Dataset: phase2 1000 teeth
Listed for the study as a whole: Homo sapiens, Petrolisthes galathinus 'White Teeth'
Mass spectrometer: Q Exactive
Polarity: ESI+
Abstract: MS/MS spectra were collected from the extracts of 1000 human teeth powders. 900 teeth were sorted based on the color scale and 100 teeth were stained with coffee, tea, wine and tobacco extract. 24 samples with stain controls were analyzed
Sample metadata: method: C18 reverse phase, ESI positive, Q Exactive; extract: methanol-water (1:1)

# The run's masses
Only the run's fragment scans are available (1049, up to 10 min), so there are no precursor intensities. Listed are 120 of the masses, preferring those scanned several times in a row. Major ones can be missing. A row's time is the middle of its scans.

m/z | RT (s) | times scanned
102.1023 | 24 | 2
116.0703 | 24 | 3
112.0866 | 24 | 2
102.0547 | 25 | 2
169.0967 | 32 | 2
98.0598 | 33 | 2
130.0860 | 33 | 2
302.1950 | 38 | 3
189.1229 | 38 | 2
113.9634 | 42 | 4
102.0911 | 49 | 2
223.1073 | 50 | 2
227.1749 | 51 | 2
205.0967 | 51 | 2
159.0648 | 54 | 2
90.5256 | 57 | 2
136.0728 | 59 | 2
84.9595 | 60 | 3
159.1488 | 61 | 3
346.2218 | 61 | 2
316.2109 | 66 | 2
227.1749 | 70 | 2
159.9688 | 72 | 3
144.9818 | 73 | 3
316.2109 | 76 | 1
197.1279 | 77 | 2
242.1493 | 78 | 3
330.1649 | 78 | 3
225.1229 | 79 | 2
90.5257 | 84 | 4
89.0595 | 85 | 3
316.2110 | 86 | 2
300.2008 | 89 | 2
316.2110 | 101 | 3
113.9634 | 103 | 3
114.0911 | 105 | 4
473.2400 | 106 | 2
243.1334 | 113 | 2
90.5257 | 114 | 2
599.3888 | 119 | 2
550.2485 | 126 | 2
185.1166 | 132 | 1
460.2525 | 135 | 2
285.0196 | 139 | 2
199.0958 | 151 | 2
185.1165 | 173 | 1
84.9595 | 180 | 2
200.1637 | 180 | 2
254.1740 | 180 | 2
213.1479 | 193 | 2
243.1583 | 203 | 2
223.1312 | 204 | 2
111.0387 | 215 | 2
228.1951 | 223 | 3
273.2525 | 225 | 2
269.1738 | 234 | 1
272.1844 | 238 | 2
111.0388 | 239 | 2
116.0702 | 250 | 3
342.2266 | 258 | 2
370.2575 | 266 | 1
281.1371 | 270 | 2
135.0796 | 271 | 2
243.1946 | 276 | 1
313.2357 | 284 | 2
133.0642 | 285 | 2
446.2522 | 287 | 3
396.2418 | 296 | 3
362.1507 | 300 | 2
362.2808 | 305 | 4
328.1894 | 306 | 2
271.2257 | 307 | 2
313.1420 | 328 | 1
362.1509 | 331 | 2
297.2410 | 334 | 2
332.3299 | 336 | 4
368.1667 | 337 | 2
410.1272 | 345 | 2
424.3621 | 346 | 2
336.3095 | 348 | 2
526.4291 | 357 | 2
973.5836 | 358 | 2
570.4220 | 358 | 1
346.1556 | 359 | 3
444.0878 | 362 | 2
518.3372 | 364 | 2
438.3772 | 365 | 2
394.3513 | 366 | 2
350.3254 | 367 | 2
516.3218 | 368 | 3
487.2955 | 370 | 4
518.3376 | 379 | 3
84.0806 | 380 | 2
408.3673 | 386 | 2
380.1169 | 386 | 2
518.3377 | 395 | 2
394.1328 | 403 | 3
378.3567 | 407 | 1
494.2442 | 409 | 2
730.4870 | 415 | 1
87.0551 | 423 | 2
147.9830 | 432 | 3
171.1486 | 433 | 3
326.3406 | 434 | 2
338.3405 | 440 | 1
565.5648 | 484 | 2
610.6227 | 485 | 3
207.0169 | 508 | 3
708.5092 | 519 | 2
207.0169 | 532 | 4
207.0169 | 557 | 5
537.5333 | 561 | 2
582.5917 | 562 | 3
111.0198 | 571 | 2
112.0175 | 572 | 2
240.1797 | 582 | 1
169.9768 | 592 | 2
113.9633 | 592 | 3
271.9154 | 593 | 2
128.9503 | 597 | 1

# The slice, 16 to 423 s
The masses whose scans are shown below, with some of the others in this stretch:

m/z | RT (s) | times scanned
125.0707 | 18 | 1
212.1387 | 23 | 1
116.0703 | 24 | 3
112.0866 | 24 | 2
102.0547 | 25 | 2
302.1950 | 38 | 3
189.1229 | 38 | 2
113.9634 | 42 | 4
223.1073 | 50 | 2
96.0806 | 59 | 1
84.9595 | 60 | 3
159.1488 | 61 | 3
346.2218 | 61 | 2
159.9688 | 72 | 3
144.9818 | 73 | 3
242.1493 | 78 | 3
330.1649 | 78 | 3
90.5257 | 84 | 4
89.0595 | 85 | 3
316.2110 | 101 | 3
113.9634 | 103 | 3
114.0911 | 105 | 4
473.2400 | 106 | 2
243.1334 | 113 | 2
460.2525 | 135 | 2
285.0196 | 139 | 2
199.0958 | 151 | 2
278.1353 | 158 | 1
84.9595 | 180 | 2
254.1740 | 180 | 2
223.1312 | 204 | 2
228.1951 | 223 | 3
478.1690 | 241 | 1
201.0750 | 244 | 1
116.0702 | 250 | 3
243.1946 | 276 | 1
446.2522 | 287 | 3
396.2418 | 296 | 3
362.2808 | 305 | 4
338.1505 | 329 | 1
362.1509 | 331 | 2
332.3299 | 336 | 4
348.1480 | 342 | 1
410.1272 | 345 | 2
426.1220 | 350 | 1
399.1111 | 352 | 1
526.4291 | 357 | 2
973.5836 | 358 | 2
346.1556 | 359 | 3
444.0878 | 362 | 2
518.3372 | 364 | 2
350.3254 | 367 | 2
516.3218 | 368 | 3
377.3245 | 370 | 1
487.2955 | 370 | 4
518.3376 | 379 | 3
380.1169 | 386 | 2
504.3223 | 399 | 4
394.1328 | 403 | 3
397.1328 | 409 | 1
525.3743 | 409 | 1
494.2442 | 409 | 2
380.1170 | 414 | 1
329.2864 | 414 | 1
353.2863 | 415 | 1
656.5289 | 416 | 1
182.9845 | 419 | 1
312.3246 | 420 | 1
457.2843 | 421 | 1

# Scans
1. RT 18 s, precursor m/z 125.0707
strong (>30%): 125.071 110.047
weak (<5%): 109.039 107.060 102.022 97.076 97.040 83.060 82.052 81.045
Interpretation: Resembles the [M+H]+ spectrum of 2-Ethyl-3-methylpyrazine, 9CI (CCc1nccnc1C, m/z 123.0917); the precursor differs by +O -CH2. That gives C6H8N2O ([M+H]+). The scaffold is a hypothesis.
Annotated peaks:
- 81.045: C4H5N2+ (loss of C2H4O)
- 97.040: C4H5N2O+ (loss of C2H4)
- 107.060: C6H7N2+ (loss of H2O)
- 109.039: C5H5N2O+ (loss of CH4)
- 110.047: C5H6N2O+•
- 125.071: C6H9N2O+ precursor

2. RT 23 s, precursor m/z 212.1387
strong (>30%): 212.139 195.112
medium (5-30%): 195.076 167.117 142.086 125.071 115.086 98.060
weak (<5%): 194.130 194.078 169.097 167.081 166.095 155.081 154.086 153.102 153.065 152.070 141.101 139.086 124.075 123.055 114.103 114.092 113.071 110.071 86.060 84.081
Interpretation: Ion formula C10H18N3O2+; adduct and structure open.
Annotated peaks:
- 84.081: C5H10N+
- 86.060: C4H8NO+
- 98.060: C5H8NO+
- 110.071: C5H8N3+
- 113.071: C5H9N2O+ (loss of C5H9NO)
- 114.092: C6H12NO+ (loss of C4H6N2O)
- 114.103: C5H12N3+ (loss of C5H6O2)
- 115.086: C5H11N2O+ (loss of C5H7NO)
- 123.055: C6H7N2O+ (loss of C4H11NO)
- 124.075: C7H10NO+ (loss of C3H8N2O)
- 125.071: C6H9N2O+ (loss of C4H9NO)
- 139.086: C7H11N2O+ (loss of C3H7NO)
- 141.101: C7H13N2O+ (loss of C3H5NO)
- 142.086: C7H12NO2+ (loss of C3H6N2)
- 152.070: C8H10NO2+ (loss of C2H8N2)
- 153.065: C7H9N2O2+ (loss of C3H9N)
- 153.102: C8H13N2O+ (loss of C2H5NO)
- 154.086: C8H12NO2+ (loss of C2H6N2)
- 155.081: C7H11N2O2+ (loss of C3H7N)
- 167.081: C8H11N2O2+ (loss of C2H7N)
- 167.117: C9H15N2O+ (loss of CH3NO)
- 169.097: C8H13N2O2+ (loss of C2H5N)
- 195.112: C10H15N2O2+ (loss of NH3)
- 212.139: C10H18N3O2+ precursor

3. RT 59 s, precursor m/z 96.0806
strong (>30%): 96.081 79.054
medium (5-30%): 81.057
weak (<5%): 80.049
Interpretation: Ion formula C6H10N+; adduct and structure open.
Annotated peaks:
- 79.054: C6H7+ (loss of NH3)
- 96.081: C6H10N+ precursor

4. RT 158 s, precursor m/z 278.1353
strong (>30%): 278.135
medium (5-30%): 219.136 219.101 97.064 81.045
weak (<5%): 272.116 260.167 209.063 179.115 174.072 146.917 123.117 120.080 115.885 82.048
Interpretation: Ion formula C13H21NNaO4+; adduct and structure open. This ion alone may not settle the call.

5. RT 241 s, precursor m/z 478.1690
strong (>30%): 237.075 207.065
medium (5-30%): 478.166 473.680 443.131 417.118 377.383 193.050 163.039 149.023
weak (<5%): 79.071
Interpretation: Ion formula C23H28NO10+; adduct and structure open. Class: Carboxylic acids and derivatives.
Annotated peaks:
- 149.023: C8H5O3+
- 163.039: C9H7O3+
- 193.050: C10H9O4+
- 207.065: C11H11O4+
- 237.075: C12H13O5+
- 417.118: C21H21O9+ (loss of C2H7NO)
- 478.166: C23H28NO10+ precursor

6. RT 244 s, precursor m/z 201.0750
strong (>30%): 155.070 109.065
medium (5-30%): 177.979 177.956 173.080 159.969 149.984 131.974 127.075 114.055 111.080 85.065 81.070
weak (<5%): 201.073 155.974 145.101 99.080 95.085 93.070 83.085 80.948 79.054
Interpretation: Ion formula C9H13O5+; adduct and structure open.
Annotated peaks:
- 81.070: C6H9+
- 85.065: C5H9O+
- 109.065: C7H9O+ (loss of C2H4O4)
- 111.080: C7H11O+ (loss of C2H2O4)
- 127.075: C7H11O2+ (loss of C2H2O3)
- 155.070: C8H11O3+ (loss of CH2O2)
- 173.080: C8H13O4+ (loss of CO)

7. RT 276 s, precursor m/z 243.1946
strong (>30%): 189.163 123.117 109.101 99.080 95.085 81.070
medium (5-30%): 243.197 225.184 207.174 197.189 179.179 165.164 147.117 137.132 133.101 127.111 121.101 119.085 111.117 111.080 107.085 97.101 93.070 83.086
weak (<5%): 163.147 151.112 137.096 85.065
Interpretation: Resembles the [M+H-H2O]+ spectrum of Brassylic acid (O=C(O)CCCCCCCCCCCC(=O)O, m/z 227.1642); the precursor differs by +CH4. Ion formula C14H27O3+. The scaffold is a hypothesis.
Annotated peaks:
- 81.070: C6H9+
- 83.086: C6H11+
- 85.065: C5H9O+
- 93.070: C7H9+
- 95.085: C7H11+
- 97.101: C7H13+
- 99.080: C6H11O+
- 107.085: C8H11+
- 109.101: C8H13+
- 111.080: C7H11O+
- 111.117: C8H15+
- 119.085: C9H11+
- 121.101: C9H13+
- 123.117: C9H15+
- 127.111: C8H15O+
- 133.101: C10H13+
- 137.132: C10H17+
- 147.117: C11H15+
- 163.147: C12H19+
- 165.164: C12H21+ (loss of C2H6O3)
- 179.179: C13H23+ (loss of CH2O2 + H2O)
- 189.163: C14H21+ (loss of 3 H2O)
- 197.189: C13H25O+ (loss of CH2O2)
- 207.174: C14H23O+ (loss of 2 H2O)
- 225.184: C14H25O2+ (loss of H2O)
- 243.197: C14H27O3+ precursor

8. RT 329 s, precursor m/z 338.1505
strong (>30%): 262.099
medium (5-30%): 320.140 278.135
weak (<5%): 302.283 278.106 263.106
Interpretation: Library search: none. Formula candidates: C16H21FN3O4+ 0.68; C17H25NO4P+ 0.22; C18H25ClNO3+ 0.09. If right, neutral C16H20FN3O4, [M+H]+. If C16H21FN3O4+: fragment formulas: 320.140 C16H19FN3O3+, 262.099 C13H13FN3O2+. Neutral losses: H2O to 320.140.

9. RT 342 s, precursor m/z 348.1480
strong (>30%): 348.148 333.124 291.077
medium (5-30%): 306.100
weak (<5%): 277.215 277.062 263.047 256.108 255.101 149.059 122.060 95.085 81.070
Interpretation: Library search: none. No formula scored well.

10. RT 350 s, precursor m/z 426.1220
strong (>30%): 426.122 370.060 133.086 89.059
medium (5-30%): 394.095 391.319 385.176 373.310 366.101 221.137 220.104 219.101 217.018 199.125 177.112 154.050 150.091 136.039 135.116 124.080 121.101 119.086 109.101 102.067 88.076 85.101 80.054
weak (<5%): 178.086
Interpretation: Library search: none. No formula scored well. Neutral losses: CH4O to 394.095, C4H8 to 370.060, C2H4O2 to 366.101. Small ions: 154.050 C7H8NO3+, 150.091 C9H12NO+, 135.116 C10H15+, 133.086 C6H13O3+, 121.101 C9H13+, 119.086 C9H11+, 109.101 C8H13+, 89.059 C4H9O2+, 88.076 C4H10NO+, 85.101 C6H13+. Possible markers: 133.086 (polyethylene glycol unit), 89.059 (polyethylene glycol unit).

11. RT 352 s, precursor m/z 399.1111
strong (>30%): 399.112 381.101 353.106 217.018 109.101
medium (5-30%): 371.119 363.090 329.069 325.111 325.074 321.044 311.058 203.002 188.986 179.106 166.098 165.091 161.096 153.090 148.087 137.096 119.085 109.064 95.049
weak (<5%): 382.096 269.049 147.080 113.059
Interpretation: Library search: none. Formula candidates: C14H23O13+ 0.70; C20H25Cl2O4+ 0.16; C23H21NaO3P+ 0.11. If C14H23O13+: assigned ions: 381.101 C14H21O12+, 371.119 C13H23O12+, 363.090 C14H19O11+, 353.106 C13H21O11+, 329.069 C10H17O12+, 325.111 C12H21O10+, 325.074 C11H17O11+, 321.044 C11H13O11+, 269.049 C8H13O10+, 179.106 C11H15O2+, 165.091 C10H13O2+, 161.096 C11H13O+, 153.090 C9H13O2+, 147.080 C10H11O+, 137.096 C9H13O+, 119.085 C9H11+, 113.059 C6H9O2+, 109.101 C8H13+, 109.064 C7H9O+, 95.049 C6H7O+. Neutral losses: H2O to 381.101, 2 H2O to 363.090, CH2O2 to 353.106.

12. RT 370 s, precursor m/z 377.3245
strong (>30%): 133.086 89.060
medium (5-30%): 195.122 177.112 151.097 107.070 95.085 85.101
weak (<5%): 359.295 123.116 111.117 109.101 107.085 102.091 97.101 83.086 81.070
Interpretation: [M+H]+ of C21H44O5; a weak lead is 2-[2-[2-(2-tridecoxyethoxy)ethoxy]ethoxy]ethanol, CCCCCCCCCCCCCOCCOCCOCCOCCO or something close to it. Class: Organooxygen compounds.
Annotated peaks:
- 85.101: C6H13+
- 95.085: C7H11+
- 107.070: C4H11O3+
- 123.116: C9H15+
- 151.097: C6H15O4+
- 195.122: C8H19O5+

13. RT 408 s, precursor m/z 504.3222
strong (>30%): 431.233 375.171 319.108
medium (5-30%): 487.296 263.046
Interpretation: [M+NH4]+ of C29H43O4P; best candidate, uncertain: CC(C)(C)c1cc2c(c(C(C)(C)C)c1)OP(=O)(O)Oc1c(cc(C(C)(C)C)cc1C(C)(C)C)C2.
Annotated peaks:
- 263.046: C13H12O4P+
- 319.108: C17H20O4P+
- 375.171: C21H28O4P+
- 431.233: C25H36O4P+ (loss of C4H11N)
- 487.296: C29H44O4P+ (loss of NH3)
Structure candidates for C29H43O4P [M+NH4]+, most likely first:
- CC(C)(C)c1cc2c(c(C(C)(C)C)c1)OP(=O)(O)Oc1c(cc(C(C)(C)C)cc1C(C)(C)C)C2 (0.63)
- none of these (0.37)

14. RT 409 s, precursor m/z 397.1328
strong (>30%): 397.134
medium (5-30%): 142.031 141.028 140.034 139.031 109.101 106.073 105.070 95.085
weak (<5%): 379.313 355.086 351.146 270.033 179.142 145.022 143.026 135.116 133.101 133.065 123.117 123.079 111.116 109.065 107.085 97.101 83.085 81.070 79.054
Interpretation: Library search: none. No formula scored well. Small ions: 140.034 C6H6NO3+, 123.117 C9H15+, 109.101 C8H13+, 109.065 C7H9O+, 107.085 C8H11+, 105.070 C8H9+, 97.101 C7H13+, 95.085 C7H11+, 81.070 C6H9+.

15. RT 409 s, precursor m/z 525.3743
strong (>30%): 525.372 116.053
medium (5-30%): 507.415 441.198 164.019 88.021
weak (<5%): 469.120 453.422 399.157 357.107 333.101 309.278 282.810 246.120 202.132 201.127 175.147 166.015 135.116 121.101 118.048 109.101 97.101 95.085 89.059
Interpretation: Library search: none. No formula scored well. Small ions: 135.116 C10H15+, 109.101 C8H13+, 95.085 C7H11+, 89.059 C4H9O2+.

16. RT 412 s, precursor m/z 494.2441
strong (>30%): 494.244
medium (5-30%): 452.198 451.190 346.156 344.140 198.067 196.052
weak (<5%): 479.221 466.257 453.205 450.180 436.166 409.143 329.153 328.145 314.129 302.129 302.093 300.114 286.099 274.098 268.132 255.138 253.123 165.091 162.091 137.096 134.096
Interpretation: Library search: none. Formula candidates: C29H37NO4P+ 0.32. Neutral losses: C3H6 to 452.198. Small ions: 137.096 C9H13O+, 134.096 C9H12N+.

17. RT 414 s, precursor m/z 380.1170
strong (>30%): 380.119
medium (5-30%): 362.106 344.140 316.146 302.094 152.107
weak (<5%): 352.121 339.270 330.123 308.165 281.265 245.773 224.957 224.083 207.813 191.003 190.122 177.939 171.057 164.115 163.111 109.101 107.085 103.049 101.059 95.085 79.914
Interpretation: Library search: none. Formula candidates: C20H24Cl2NO2+ 0.64. If right, neutral C20H23Cl2NO2, [M+H]+. If C20H24Cl2NO2+: assigned ions: 362.106 C20H22Cl2NO+, 352.121 C19H24Cl2NO+, 344.140 C20H23ClNO2+, 316.146 C19H23ClNO+, 302.094 C17H17ClNO2+, 224.083 C12H15ClNO+, 191.003 C8H9Cl2O+, 190.122 C12H16NO+, 171.057 C9H12ClO+, 163.111 C11H15O+, 152.107 C9H14NO+, 109.101 C8H13+, 107.085 C8H11+, 101.059 C5H9O2+, 95.085 C7H11+. Neutral losses: H2O to 362.106, HCl to 344.140.

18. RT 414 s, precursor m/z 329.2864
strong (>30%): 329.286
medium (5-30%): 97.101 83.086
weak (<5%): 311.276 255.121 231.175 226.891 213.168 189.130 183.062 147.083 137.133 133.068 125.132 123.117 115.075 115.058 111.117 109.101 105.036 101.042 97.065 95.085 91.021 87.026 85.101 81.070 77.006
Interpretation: C20H41OS+; most likely C20H40OS as [M+H]+. No structure assigned.
Annotated peaks:
- 77.006: C2H5OS+
- 81.070: C6H9+
- 83.086: C6H11+
- 85.101: C6H13+
- 87.026: C4H7S+
- 91.021: C3H7OS+
- 95.085: C7H11+
- 97.065: C6H9O+
- 97.101: C7H13+
- 101.042: C5H9S+
- 105.036: C4H9OS+
- 109.101: C8H13+
- 111.117: C8H15+
- 115.058: C6H11S+
- 123.117: C9H15+
- 125.132: C9H17+
- 133.068: C6H13OS+
- 137.133: C10H17+
- 147.083: C7H15OS+
- 189.130: C10H21OS+
- 311.276: C20H39S+ (loss of H2O)
- 329.286: C20H41OS+ precursor

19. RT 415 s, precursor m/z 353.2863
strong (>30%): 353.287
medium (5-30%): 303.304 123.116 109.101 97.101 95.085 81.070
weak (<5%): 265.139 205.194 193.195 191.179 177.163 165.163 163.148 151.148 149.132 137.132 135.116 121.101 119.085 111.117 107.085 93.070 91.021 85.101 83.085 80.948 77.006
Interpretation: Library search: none. Formula candidates: C22H41OS+ 0.46. Small ions: 165.163 C12H21+, 163.148 C12H19+, 151.148 C11H19+, 149.132 C11H17+, 137.132 C10H17+, 135.116 C10H15+, 123.116 C9H15+, 121.101 C9H13+, 119.085 C9H11+, 111.117 C8H15+, 109.101 C8H13+, 107.085 C8H11+, 97.101 C7H13+, 95.085 C7H11+, 93.070 C7H9+, 85.101 C6H13+, 83.085 C6H11+, 81.070 C6H9+.

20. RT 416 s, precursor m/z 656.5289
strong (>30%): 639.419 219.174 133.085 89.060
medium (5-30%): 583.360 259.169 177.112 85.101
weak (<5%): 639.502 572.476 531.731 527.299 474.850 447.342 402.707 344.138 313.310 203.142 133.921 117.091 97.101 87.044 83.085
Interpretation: [M+NH4]+ of C34H70O10; a weak lead is CCCCCCCCCCCCCCCCOCCOCCOCCOCCOCCOCCOCCOCCOCCO or something close to it.
Annotated peaks:
- 83.085: C6H11+
- 85.101: C6H13+
- 97.101: C7H13+
- 117.091: C6H13O2+
- 219.174: C15H23O+
- 259.169: C17H23O2+
- 639.502: C34H71O10+ (loss of NH3)

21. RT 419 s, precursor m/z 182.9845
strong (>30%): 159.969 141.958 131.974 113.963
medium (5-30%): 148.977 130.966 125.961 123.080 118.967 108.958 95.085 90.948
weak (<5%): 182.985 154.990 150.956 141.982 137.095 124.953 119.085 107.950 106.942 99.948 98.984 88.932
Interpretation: Likely inorganic or metal-containing ion.

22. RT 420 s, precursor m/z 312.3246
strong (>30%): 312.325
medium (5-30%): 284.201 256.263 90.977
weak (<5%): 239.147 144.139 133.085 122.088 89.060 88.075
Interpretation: Tentative composition C20H42NO+. A better scan would help confirm this.

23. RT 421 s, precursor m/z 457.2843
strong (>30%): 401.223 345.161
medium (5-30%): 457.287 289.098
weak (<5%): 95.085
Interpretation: C28H42O3P+; most likely C28H41O3P as [M+H]+. No structure assigned.
Annotated peaks:
- 289.098: C16H18O3P+
- 345.161: C20H26O3P+
- 401.223: C24H34O3P+ (loss of C4H8)
- 457.287: C28H42O3P+ precursor
Structure candidates for C28H41O3P [M+H]+, most likely first:
- CC(C)(C)c1cc(C(C)(C)C)c2op(O)oc3c(C(C)(C)C)cc(C(C)(C)C)cc3c2c1 (0.27)
- none of these (0.73)

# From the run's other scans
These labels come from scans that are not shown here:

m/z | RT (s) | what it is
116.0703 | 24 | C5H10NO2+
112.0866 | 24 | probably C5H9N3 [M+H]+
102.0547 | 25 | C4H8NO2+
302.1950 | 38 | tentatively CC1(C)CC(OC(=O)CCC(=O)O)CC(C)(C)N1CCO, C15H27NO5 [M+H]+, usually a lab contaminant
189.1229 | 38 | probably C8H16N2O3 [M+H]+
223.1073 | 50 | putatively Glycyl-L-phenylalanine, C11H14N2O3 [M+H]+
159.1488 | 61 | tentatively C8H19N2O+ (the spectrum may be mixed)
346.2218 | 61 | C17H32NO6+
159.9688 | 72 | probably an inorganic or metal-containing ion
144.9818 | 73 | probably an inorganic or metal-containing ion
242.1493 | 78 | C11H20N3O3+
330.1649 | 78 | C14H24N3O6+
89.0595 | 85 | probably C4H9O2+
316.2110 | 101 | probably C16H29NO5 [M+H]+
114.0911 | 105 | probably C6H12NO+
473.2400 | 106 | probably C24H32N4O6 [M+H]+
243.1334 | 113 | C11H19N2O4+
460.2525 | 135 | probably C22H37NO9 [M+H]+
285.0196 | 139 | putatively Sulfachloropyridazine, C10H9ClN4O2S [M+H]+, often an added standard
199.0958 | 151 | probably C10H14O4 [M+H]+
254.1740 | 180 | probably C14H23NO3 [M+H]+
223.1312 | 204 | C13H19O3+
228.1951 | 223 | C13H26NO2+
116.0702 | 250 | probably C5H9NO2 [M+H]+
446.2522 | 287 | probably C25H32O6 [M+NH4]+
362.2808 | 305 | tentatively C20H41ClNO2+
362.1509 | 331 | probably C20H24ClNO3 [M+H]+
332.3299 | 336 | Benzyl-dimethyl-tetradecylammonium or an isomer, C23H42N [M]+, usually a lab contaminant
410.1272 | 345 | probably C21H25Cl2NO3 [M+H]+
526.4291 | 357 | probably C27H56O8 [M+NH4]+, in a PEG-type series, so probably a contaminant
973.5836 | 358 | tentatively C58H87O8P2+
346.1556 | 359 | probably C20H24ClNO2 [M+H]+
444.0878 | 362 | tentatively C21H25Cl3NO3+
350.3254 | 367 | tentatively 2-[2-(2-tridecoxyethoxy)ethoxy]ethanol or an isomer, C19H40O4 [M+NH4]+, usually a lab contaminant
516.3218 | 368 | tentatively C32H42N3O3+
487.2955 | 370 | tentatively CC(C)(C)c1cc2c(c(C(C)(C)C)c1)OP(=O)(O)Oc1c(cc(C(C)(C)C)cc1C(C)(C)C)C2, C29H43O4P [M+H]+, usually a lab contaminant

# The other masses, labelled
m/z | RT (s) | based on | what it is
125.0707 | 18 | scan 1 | probably C6H8N2O [M+H]+
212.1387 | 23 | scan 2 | C10H18N3O2+
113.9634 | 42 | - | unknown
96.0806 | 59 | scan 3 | C6H10N+
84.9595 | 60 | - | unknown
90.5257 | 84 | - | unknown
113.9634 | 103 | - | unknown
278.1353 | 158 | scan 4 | probably C13H21NNaO4+
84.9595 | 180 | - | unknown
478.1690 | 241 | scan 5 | C23H28NO10+
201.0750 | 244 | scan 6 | C9H13O5+
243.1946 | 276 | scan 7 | C14H27O3+
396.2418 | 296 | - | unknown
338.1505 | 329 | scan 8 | unknown
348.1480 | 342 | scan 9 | unknown
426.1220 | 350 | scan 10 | unknown
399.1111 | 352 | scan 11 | unknown
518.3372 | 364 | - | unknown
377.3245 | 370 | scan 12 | tentatively 2-[2-[2-(2-tridecoxyethoxy)ethoxy]ethoxy]ethanol or an isomer, C21H44O5 [M+H]+, usually a lab contaminant
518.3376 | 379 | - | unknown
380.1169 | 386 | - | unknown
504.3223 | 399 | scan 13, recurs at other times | tentatively CC(C)(C)c1cc2c(c(C(C)(C)C)c1)OP(=O)(O)Oc1c(cc(C(C)(C)C)cc1C(C)(C)C)C2, C29H43O4P [M+NH4]+, usually a lab contaminant (perhaps background, or a peak's tail)
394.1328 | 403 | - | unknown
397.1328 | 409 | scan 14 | unknown
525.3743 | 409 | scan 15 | unknown
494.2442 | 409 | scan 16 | unknown
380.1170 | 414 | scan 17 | unknown
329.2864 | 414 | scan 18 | probably C20H40OS [M+H]+
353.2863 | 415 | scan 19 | unknown
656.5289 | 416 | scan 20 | tentatively CCCCCCCCCCCCCCCCOCCOCCOCCOCCOCCOCCOCCOCCOCCO or an isomer, C34H70O10 [M+NH4]+, usually a lab contaminant
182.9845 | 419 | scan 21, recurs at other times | probably an inorganic or metal-containing ion (perhaps background, or a peak's tail)
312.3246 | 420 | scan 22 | tentatively C20H42NO+
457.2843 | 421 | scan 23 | probably C28H41O3P [M+H]+